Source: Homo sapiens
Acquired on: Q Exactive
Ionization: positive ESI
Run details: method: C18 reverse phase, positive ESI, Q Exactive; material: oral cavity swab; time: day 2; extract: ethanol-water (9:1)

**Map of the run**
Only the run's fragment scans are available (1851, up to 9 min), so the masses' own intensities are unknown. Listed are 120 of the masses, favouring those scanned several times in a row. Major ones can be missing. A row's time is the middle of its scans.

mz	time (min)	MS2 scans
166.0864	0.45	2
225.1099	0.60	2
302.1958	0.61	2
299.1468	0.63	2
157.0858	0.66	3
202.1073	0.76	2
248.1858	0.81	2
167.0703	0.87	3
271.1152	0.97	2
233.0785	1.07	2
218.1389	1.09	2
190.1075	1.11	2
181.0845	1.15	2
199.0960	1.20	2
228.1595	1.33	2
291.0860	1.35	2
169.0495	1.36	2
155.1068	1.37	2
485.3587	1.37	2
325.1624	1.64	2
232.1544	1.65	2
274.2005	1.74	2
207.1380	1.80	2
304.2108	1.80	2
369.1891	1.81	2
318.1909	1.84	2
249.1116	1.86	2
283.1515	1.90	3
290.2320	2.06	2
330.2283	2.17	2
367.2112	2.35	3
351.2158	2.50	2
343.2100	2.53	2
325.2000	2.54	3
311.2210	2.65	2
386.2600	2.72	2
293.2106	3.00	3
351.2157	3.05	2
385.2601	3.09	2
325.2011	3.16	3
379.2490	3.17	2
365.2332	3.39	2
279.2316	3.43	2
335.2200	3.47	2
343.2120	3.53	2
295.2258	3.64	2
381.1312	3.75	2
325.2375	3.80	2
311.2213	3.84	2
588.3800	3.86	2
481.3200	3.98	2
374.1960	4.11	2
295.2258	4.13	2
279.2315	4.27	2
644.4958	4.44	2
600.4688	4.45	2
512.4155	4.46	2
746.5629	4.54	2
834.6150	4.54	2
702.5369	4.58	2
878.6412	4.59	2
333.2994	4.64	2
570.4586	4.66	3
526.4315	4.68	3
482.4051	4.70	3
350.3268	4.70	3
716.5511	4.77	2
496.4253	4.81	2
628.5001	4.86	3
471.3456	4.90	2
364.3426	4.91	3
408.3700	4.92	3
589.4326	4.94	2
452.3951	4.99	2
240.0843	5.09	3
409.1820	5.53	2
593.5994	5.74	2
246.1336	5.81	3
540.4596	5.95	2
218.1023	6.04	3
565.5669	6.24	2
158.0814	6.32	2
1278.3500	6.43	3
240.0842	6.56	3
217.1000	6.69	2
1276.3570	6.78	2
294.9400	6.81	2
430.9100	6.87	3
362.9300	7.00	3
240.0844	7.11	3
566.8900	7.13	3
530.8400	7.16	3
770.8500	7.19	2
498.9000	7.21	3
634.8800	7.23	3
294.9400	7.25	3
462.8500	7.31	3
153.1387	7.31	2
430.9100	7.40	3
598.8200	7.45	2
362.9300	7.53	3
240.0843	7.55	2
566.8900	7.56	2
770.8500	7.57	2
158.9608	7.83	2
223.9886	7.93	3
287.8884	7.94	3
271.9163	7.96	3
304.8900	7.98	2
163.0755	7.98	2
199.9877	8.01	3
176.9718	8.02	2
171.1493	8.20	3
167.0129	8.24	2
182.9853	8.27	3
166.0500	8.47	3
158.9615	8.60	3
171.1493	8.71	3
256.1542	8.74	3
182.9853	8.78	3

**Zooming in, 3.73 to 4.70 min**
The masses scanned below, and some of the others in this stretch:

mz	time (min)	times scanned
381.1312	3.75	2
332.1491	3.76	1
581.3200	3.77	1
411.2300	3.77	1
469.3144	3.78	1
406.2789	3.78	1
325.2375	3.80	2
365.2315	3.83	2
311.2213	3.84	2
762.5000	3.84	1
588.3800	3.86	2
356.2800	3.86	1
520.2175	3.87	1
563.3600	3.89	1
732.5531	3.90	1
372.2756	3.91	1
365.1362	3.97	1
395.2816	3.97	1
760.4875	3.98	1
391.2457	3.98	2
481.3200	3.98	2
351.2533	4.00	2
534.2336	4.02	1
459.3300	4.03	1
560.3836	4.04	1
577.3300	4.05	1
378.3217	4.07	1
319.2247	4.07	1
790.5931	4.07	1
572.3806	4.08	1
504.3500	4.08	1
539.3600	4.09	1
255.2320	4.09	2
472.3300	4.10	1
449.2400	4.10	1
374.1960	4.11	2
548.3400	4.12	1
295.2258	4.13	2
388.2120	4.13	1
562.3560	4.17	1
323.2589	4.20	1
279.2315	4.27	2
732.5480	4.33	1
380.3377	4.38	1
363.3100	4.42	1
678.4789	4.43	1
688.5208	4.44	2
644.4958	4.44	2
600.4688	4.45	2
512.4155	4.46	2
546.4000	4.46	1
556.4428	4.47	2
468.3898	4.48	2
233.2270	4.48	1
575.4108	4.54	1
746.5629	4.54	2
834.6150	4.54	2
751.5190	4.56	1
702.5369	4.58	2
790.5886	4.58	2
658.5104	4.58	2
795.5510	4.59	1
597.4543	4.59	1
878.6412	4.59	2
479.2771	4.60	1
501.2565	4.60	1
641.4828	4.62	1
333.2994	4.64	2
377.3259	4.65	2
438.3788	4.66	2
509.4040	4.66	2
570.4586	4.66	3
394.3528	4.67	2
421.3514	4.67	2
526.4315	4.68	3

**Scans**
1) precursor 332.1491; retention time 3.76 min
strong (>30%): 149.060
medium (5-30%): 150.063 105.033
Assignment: Assigned ions: 149.060 C9H9O2+, 105.033 C7H5O+. [M+NH4]+ of C18H18O5; best candidate, uncertain: Diethylene glycol dibenzoate, O=C(OCCOCCOC(=O)c1ccccc1)c1ccccc1. Estimated probability 0.70. Likely class: Benzene and substituted derivatives.
Candidates for C18H18O5 [M+NH4]+, with the chance of each:
Diethylene glycol dibenzoate, O=C(OCCOCCOC(=O)c1ccccc1)c1ccccc1 (0.70)
other (0.30)

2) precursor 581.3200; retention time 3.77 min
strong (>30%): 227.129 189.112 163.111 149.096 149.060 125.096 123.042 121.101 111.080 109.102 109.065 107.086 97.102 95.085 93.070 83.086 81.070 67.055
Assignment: Formula candidates: C27H49O13+ 0.08. Small ions: 121.101 C9H13+, 109.102 C8H13+, 107.086 C8H11+, 97.102 C7H13+, 95.085 C7H11+.

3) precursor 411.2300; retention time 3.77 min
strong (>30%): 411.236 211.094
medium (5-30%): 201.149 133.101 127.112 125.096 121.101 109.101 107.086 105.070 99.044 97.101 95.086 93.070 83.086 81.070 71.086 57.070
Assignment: Small ions: 133.101 C10H13+, 109.101 C8H13+, 95.086 C7H11+, 93.070 C7H9+, 81.070 C6H9+.

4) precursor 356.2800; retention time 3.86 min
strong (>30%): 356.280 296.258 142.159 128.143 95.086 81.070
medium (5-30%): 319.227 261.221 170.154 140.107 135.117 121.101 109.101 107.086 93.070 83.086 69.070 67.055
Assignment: Fragments: 296.258 C18H34NO2+, 261.221 C18H29O+, 142.159 C9H20N+, 128.143 C8H18N+, 95.086 C7H11+, 81.070 C6H9+. Tentative composition C20H38NO4+. Estimated probability 0.80.

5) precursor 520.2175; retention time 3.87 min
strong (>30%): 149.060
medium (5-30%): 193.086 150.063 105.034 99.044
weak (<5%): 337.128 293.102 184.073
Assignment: Peaks explained: 193.086 C11H13O3+, 149.060 C9H9O2+, 105.034 C7H5O+, 99.044 C5H7O2+. Likely formula C26H30O10 ([M+NH4]+, ion C26H34NO10+). Estimated probability 0.97. Likely class: Benzene and substituted derivatives.
Candidates for C26H30O10 [M+NH4]+, with the chance of each:
O=C(CCC(=O)OCCOCCOC(=O)c1ccccc1)OCCOCCOC(=O)c1ccccc1 (in silico) (0.23)
other (0.77)

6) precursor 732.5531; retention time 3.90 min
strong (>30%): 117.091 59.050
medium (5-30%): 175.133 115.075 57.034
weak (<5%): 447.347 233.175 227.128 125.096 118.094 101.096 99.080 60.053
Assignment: Peaks explained: 175.133 C9H19O3+, 117.091 C6H13O2+, 59.050 C3H7O+. [M+NH4]+ of C36H74O13: PPG (12), CC(O)COC(C)COC(C)COC(C)COC(C)COC(C)COC(C)COC(C)COC(C)COC(C)COC(C)COC(C)CO. Estimated probability 0.94.
Candidates for C36H74O13 [M+NH4]+, with the chance of each:
PPG (12), CC(O)COC(C)COC(C)COC(C)COC(C)COC(C)COC(C)COC(C)COC(C)COC(C)COC(C)COC(C)CO (0.94)
other (0.06)

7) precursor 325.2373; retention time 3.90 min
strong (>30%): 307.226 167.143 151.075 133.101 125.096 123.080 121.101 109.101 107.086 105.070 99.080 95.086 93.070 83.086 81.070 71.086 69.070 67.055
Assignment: Peaks explained: 109.101 C8H13+, 95.086 C7H11+, 81.070 C6H9+, 67.055 C5H7+. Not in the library, but it fragments like FA 18:3;O offset by +30.0106 = +CH2O. That gives C19H32O4 ([M+H]+). The scaffold is a hypothesis.

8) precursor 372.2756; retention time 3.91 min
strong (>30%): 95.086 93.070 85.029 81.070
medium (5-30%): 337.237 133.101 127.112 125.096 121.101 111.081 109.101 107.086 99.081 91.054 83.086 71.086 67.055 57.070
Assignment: Assigned product ions: 93.070 C7H9+, 85.029 C4H5O2+, 81.070 C6H9+. Tentative composition C20H38NO5+. Estimated probability 0.78.

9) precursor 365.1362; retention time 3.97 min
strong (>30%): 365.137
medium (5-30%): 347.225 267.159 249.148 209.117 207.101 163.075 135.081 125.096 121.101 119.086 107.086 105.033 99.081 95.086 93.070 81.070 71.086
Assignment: Tentative composition C20H22NaO5+. This spectrum alone may not be enough to confirm it. Estimated probability 0.67.

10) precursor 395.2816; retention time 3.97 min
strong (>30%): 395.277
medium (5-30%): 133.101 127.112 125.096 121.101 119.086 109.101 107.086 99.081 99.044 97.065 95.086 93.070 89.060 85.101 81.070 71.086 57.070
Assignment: Tentative composition C23H39O5+. A better scan would help confirm this. Estimated probability 0.86.

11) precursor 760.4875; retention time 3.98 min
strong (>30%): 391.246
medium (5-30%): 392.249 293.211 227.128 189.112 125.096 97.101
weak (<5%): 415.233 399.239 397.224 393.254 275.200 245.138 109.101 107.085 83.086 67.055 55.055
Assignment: Likely formula C39H66O13 ([M+NH4]+, ion C39H70NO13+). A better scan would help confirm this. Estimated probability 0.77.

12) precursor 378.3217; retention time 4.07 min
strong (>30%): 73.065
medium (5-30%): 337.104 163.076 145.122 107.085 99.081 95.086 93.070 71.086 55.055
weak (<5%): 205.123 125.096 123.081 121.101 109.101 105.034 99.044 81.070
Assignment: Composition C20H44NO5+; not identified further. A better scan would help confirm this. Estimated probability 0.92.
Candidates, with the chance of each:
1,6,11,16,21-pentaoxacyclopentacosane, C1CCOCCCCOCCCCOCCCCOCCCCOC1 as [M+NH4]+ (0.40)
4-[4-[4-[4-(4-aminobutoxy)butoxy]butoxy]butoxy]butan-1-ol, NCCCCOCCCCOCCCCOCCCCOCCCCO as [M+H]+ (0.05)
other (0.55)

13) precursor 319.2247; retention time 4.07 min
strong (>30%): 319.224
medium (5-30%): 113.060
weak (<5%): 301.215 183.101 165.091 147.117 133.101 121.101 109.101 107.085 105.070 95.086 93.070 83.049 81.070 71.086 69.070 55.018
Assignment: Formula candidates: C20H31O3+ 0.81; C18H32NaO3+ 0.09; C15H31N2O5+ 0.09. Under C20H31O3+: fragments: 301.215 C20H29O2+, 183.101 C10H15O3+, 133.101 C10H13+, 113.060 C6H9O2+, 95.086 C7H11+, 81.070 C6H9+. Losses from the precursor: H2O to 301.215.

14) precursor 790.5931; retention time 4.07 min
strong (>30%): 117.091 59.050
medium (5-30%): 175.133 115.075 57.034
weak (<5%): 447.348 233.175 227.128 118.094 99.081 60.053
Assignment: Assigned ions: 175.133 C9H19O3+, 117.091 C6H13O2+, 59.050 C3H7O+. [M+NH4]+ of C39H80O14, probably CC(O)COC(C)COC(C)COC(C)COC(C)COC(C)COC(C)COC(C)COC(C)COC(C)COC(C)COC(C)COC(C)CO. Estimated probability 0.77.
Candidates for C39H80O14 [M+NH4]+, with the chance of each:
CC(O)COC(C)COC(C)COC(C)COC(C)COC(C)COC(C)COC(C)COC(C)COC(C)COC(C)COC(C)COC(C)CO (0.77)
other (0.23)

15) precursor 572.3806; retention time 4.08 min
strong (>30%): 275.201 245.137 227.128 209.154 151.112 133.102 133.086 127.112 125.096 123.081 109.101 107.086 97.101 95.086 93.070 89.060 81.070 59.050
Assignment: Tentative composition C30H54NO9+. This ion alone may not settle the call. Estimated probability 0.60.

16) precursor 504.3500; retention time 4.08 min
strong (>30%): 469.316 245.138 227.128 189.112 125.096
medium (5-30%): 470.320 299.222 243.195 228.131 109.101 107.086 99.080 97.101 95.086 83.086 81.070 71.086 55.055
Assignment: Assigned product ions: 227.128 C12H19O4+, 125.096 C8H13O+. Tentative composition C26H50NO8+.

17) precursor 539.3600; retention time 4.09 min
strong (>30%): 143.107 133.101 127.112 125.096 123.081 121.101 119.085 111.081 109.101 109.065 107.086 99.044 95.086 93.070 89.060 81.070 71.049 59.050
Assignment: Fragments: 125.096 C8H13O+, 109.101 C8H13+, 107.086 C8H11+, 95.086 C7H11+, 93.070 C7H9+, 81.070 C6H9+. Tentative composition C30H51O8+. Estimated probability 0.88.

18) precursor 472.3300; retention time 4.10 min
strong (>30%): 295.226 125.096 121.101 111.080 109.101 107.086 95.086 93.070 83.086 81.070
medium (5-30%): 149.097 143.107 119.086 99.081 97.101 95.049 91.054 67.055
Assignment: Small ions: 109.101 C8H13+, 107.086 C8H11+, 95.086 C7H11+, 93.070 C7H9+, 81.070 C6H9+.

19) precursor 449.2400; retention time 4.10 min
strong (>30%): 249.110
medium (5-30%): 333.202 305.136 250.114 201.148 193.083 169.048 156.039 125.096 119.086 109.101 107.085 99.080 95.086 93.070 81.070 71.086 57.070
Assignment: Small ions: 109.101 C8H13+, 95.086 C7H11+, 81.070 C6H9+, 71.086 C5H11+, 57.070 C4H9+.

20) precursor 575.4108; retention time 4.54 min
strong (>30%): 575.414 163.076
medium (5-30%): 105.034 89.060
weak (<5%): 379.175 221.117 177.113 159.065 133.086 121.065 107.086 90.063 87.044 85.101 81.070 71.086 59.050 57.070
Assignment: [M+Na]+ of C29H60O9; a weak lead is CCCCCCCCCCCCCOCCOCCOCCOCCOCCOCCOCCOCCO or something close to it. This ion alone may not settle the call. Estimated probability 0.51.

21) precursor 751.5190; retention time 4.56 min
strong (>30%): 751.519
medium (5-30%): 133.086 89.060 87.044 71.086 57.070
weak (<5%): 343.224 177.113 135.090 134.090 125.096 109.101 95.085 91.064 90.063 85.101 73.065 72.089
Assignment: Tentative composition C37H76NaO13+. This ion alone may not settle the call. Estimated probability 0.51.

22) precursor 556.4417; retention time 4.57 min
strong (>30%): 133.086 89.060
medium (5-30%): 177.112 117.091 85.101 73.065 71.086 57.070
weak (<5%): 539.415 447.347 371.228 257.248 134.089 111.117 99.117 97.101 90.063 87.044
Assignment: Fragments: 133.086 C6H13O3+, 89.060 C4H9O2+. Likely Octaethylene glycol monododecyl ether, CCCCCCCCCCCCOCCOCCOCCOCCOCCOCCOCCOCCO or a close isomer (C28H58O9, [M+NH4]+). Estimated probability 0.74. Likely class: Organooxygen compounds.

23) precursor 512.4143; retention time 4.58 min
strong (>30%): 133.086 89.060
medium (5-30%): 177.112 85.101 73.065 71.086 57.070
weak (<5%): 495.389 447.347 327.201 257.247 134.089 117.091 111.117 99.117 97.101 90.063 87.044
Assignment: Assigned ions: 133.086 C6H13O3+, 89.060 C4H9O2+, 57.070 C4H9+. [M+NH4]+ of C26H54O8; a weak lead is Dodecylheptaglycol, CCCCCCCCCCCCOCCOCCOCCOCCOCCOCCOCCO or something close to it. Estimated probability 0.54. Likely class: Organooxygen compounds.

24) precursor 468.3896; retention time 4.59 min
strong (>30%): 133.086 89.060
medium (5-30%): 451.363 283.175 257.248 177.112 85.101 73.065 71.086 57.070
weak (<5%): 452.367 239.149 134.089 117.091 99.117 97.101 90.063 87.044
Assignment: Peaks explained: 451.363 C24H51O7+, 283.175 C12H27O7+, 257.248 C16H33O2+, 85.101 C6H13+, 71.086 C5H11+, 57.070 C4H9+. [M+NH4]+ of C24H50O7; a weak lead is Hexaethylene glycol monododecyl ether, CCCCCCCCCCCCOCCOCCOCCOCCOCCOCCO or something close to it. Estimated probability 0.57.

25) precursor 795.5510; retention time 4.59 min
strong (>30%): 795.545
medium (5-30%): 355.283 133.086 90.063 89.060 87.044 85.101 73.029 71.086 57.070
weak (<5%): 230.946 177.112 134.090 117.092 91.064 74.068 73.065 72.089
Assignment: Small ions: 133.086 C6H13O3+, 89.060 C4H9O2+, 85.101 C6H13+, 71.086 C5H11+, 57.070 C4H9+.

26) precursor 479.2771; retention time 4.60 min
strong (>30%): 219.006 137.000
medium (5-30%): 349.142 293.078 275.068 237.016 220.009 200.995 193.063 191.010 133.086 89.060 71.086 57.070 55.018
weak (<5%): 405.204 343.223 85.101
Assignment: Formula candidates: C23H44O8P+ 0.47. Small ions: 89.060 C4H9O2+, 71.086 C5H11+, 57.070 C4H9+, 55.018 C3H3O+.

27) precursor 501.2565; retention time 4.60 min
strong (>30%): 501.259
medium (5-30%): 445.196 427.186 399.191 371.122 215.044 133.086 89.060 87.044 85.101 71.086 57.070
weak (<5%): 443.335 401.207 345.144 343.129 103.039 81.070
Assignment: Losses from the precursor: C4H8 to 445.196. Small ions: 89.060 C4H9O2+, 87.044 C4H7O2+, 85.101 C6H13+, 71.086 C5H11+, 57.070 C4H9+.

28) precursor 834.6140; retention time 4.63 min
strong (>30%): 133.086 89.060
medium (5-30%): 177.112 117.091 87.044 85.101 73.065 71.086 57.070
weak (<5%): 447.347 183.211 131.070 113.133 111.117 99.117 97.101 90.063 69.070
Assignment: Fragment formulas: 133.086 C6H13O3+, 89.060 C4H9O2+, 87.044 C4H7O2+, 85.101 C6H13+, 71.086 C5H11+, 57.070 C4H9+. Likely formula C41H84O15 ([M+NH4]+, ion C41H88NO15+). Estimated probability 0.83. Likely class: Organooxygen compounds.
Candidates for C41H84O15 [M+NH4]+, with the chance of each:
CCCCCCCCCCCCCOCCOCCOCCOCCOCCOCCOCCOCCOCCOCCOCCOCCOCCOCCO (0.28)
CC(C)CCCCCCCCCCOCCOCCOCCOCCOCCOCCOCCOCCOCCOCCOCCOCCOCCOCCO (0.06)
other (0.66)

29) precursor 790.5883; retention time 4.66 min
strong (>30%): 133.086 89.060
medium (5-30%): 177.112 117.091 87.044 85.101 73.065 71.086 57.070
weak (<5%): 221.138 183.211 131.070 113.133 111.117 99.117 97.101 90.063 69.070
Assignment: Assigned ions: 133.086 C6H13O3+, 89.060 C4H9O2+, 71.086 C5H11+. Likely formula C39H80O14 ([M+NH4]+, ion C39H84NO14+). Estimated probability 0.90.
Candidates for C39H80O14 [M+NH4]+, with the chance of each:
CCCCCCCCCCCCCOCCOCCOCCOCCOCCOCCOCCOCCOCCOCCOCCOCCOCCO (0.26)
CC(C)CCCCCCCCCCOCCOCCOCCOCCOCCOCCOCCOCCOCCOCCOCCOCCOCCO (0.05)
other (0.69)

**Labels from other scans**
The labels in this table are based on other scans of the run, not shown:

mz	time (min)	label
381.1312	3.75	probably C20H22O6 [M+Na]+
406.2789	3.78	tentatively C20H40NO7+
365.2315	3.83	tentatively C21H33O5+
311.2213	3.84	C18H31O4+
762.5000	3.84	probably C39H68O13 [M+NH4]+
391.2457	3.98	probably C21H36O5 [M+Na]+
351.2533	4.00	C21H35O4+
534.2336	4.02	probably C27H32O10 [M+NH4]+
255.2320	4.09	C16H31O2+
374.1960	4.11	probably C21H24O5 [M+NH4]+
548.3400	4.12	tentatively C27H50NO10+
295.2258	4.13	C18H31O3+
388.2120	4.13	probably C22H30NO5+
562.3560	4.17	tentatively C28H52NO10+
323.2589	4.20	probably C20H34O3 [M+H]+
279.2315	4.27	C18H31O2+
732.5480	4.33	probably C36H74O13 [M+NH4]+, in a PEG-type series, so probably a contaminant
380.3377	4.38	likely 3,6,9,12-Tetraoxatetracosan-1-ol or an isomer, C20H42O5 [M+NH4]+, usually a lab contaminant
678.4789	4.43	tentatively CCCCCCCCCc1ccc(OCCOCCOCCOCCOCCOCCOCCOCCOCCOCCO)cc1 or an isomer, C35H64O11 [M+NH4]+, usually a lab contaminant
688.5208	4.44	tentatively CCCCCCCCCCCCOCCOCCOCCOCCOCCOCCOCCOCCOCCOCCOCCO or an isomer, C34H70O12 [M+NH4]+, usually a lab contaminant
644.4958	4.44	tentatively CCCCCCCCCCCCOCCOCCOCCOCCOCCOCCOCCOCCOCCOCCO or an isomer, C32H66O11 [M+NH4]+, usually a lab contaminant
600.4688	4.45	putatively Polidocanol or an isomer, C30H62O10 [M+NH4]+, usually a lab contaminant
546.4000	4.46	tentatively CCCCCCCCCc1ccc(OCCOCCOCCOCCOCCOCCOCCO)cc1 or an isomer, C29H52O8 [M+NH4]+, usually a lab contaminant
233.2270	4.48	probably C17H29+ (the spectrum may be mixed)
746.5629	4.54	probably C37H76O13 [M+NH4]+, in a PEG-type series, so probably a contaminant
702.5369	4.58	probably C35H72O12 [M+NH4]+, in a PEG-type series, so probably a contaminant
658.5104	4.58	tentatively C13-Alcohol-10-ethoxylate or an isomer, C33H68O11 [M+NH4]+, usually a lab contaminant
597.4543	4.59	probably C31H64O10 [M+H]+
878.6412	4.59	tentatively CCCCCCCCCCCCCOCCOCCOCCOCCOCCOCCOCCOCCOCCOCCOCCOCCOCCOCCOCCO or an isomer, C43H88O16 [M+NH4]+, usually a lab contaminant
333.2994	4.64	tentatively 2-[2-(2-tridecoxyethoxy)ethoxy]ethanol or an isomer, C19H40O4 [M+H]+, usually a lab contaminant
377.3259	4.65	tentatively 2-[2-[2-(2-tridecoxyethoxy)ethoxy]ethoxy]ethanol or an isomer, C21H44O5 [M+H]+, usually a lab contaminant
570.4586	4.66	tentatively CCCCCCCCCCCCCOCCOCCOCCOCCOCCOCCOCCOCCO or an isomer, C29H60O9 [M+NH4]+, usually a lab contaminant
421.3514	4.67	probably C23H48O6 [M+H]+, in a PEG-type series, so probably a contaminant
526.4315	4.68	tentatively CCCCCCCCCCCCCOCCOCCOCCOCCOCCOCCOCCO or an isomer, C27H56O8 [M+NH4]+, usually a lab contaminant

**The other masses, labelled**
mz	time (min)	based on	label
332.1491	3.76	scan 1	tentatively Diethylene glycol dibenzoate, C18H18O5 [M+NH4]+, usually a lab contaminant
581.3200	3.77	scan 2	unlabelled
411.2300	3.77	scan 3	unlabelled
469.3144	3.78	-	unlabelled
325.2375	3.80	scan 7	probably C19H32O4 [M+H]+
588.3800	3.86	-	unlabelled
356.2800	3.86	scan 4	tentatively C20H38NO4+
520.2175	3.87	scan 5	probably C26H30O10 [M+NH4]+
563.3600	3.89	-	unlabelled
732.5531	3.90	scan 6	PPG (12), C36H74O13 [M+NH4]+, usually a lab contaminant
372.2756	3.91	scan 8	tentatively C20H38NO5+
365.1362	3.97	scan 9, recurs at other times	tentatively C20H22NaO5+ (perhaps background, or a peak's tail)
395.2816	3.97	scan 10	tentatively C23H39O5+
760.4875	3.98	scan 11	probably C39H66O13 [M+NH4]+
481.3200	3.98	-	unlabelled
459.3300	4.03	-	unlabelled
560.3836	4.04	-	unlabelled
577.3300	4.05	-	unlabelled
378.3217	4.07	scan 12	probably C20H44NO5+
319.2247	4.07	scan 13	unlabelled
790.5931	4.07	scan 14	likely CC(O)COC(C)COC(C)COC(C)COC(C)COC(C)COC(C)COC(C)COC(C)COC(C)COC(C)COC(C)COC(C)CO, C39H80O14 [M+NH4]+, usually a lab contaminant
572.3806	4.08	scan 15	tentatively C30H54NO9+
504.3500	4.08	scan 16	tentatively C26H50NO8+
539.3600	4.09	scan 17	tentatively C30H51O8+
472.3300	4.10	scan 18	unlabelled
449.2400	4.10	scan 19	unlabelled
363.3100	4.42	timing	probably [M+H]+ of the molecule that gives 380.3377 (likely 3,6,9,12-Tetraoxatetracosan-1-ol or an isomer), usually a lab contaminant
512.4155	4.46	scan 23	tentatively Dodecylheptaglycol or an isomer, C26H54O8 [M+NH4]+, usually a lab contaminant
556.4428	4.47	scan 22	likely Octaethylene glycol monododecyl ether or an isomer, C28H58O9 [M+NH4]+, usually a lab contaminant
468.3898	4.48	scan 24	tentatively Hexaethylene glycol monododecyl ether or an isomer, C24H50O7 [M+NH4]+, usually a lab contaminant
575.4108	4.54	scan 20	tentatively CCCCCCCCCCCCCOCCOCCOCCOCCOCCOCCOCCOCCO or an isomer, C29H60O9 [M+Na]+, usually a lab contaminant
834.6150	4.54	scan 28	probably C41H84O15 [M+NH4]+, in a PEG-type series, so probably a contaminant
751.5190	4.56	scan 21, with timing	probably [M+Na]+ of the molecule that gives 746.5629 (C37H76O13), in a PEG-type series, so probably a contaminant
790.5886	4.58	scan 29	probably C39H80O14 [M+NH4]+, in a PEG-type series, so probably a contaminant
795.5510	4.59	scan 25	unlabelled
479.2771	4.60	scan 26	unlabelled
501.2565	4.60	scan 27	unlabelled
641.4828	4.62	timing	probably [M+H]+ of the molecule that gives 658.5104 (tentatively C13-Alcohol-10-ethoxylate or an isomer), usually a lab contaminant
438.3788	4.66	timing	probably [M+NH4]+ of the molecule that gives 421.3514 (C23H48O6), in a PEG-type series, so probably a contaminant
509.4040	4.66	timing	probably [M+H]+ of the molecule that gives 526.4315 (tentatively CCCCCCCCCCCCCOCCOCCOCCOCCOCCOCCOCCO or an isomer), usually a lab contaminant
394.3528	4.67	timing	probably [M+NH4]+ of the molecule that gives 377.3259 (C21H44O5), usually a lab contaminant

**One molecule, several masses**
- At 4.38 min, 2 masses probably come from one molecule, likely 3,6,9,12-Tetraoxatetracosan-1-ol or an isomer (C20H42O5), usually a lab contaminant: 380.3377 [M+NH4]+ and 363.3100 [M+H]+.
- At 4.54 min, 2 masses probably come from one molecule, C37H76O13, in a PEG-type series, so probably a contaminant: 746.5629 [M+NH4]+ and 751.5190 [M+Na]+.
- At 4.58 min, 2 masses probably come from one molecule, tentatively C13-Alcohol-10-ethoxylate or an isomer (C33H68O11), usually a lab contaminant: 658.5104 [M+NH4]+ and 641.4828 [M+H]+.
- At 4.65 min, 2 masses probably come from one molecule, tentatively 2-[2-[2-(2-tridecoxyethoxy)ethoxy]ethoxy]ethanol or an isomer (C21H44O5), usually a lab contaminant: 377.3259 [M+H]+ and 394.3528 [M+NH4]+.
- At 4.67 min, 2 masses probably come from one molecule, C23H48O6, in a PEG-type series, so probably a contaminant: 421.3514 [M+H]+ and 438.3788 [M+NH4]+.
- At 4.68 min, 2 masses probably come from one molecule, tentatively CCCCCCCCCCCCCOCCOCCOCCOCCOCCOCCOCCO or an isomer (C27H56O8), usually a lab contaminant: 526.4315 [M+NH4]+ and 509.4040 [M+H]+.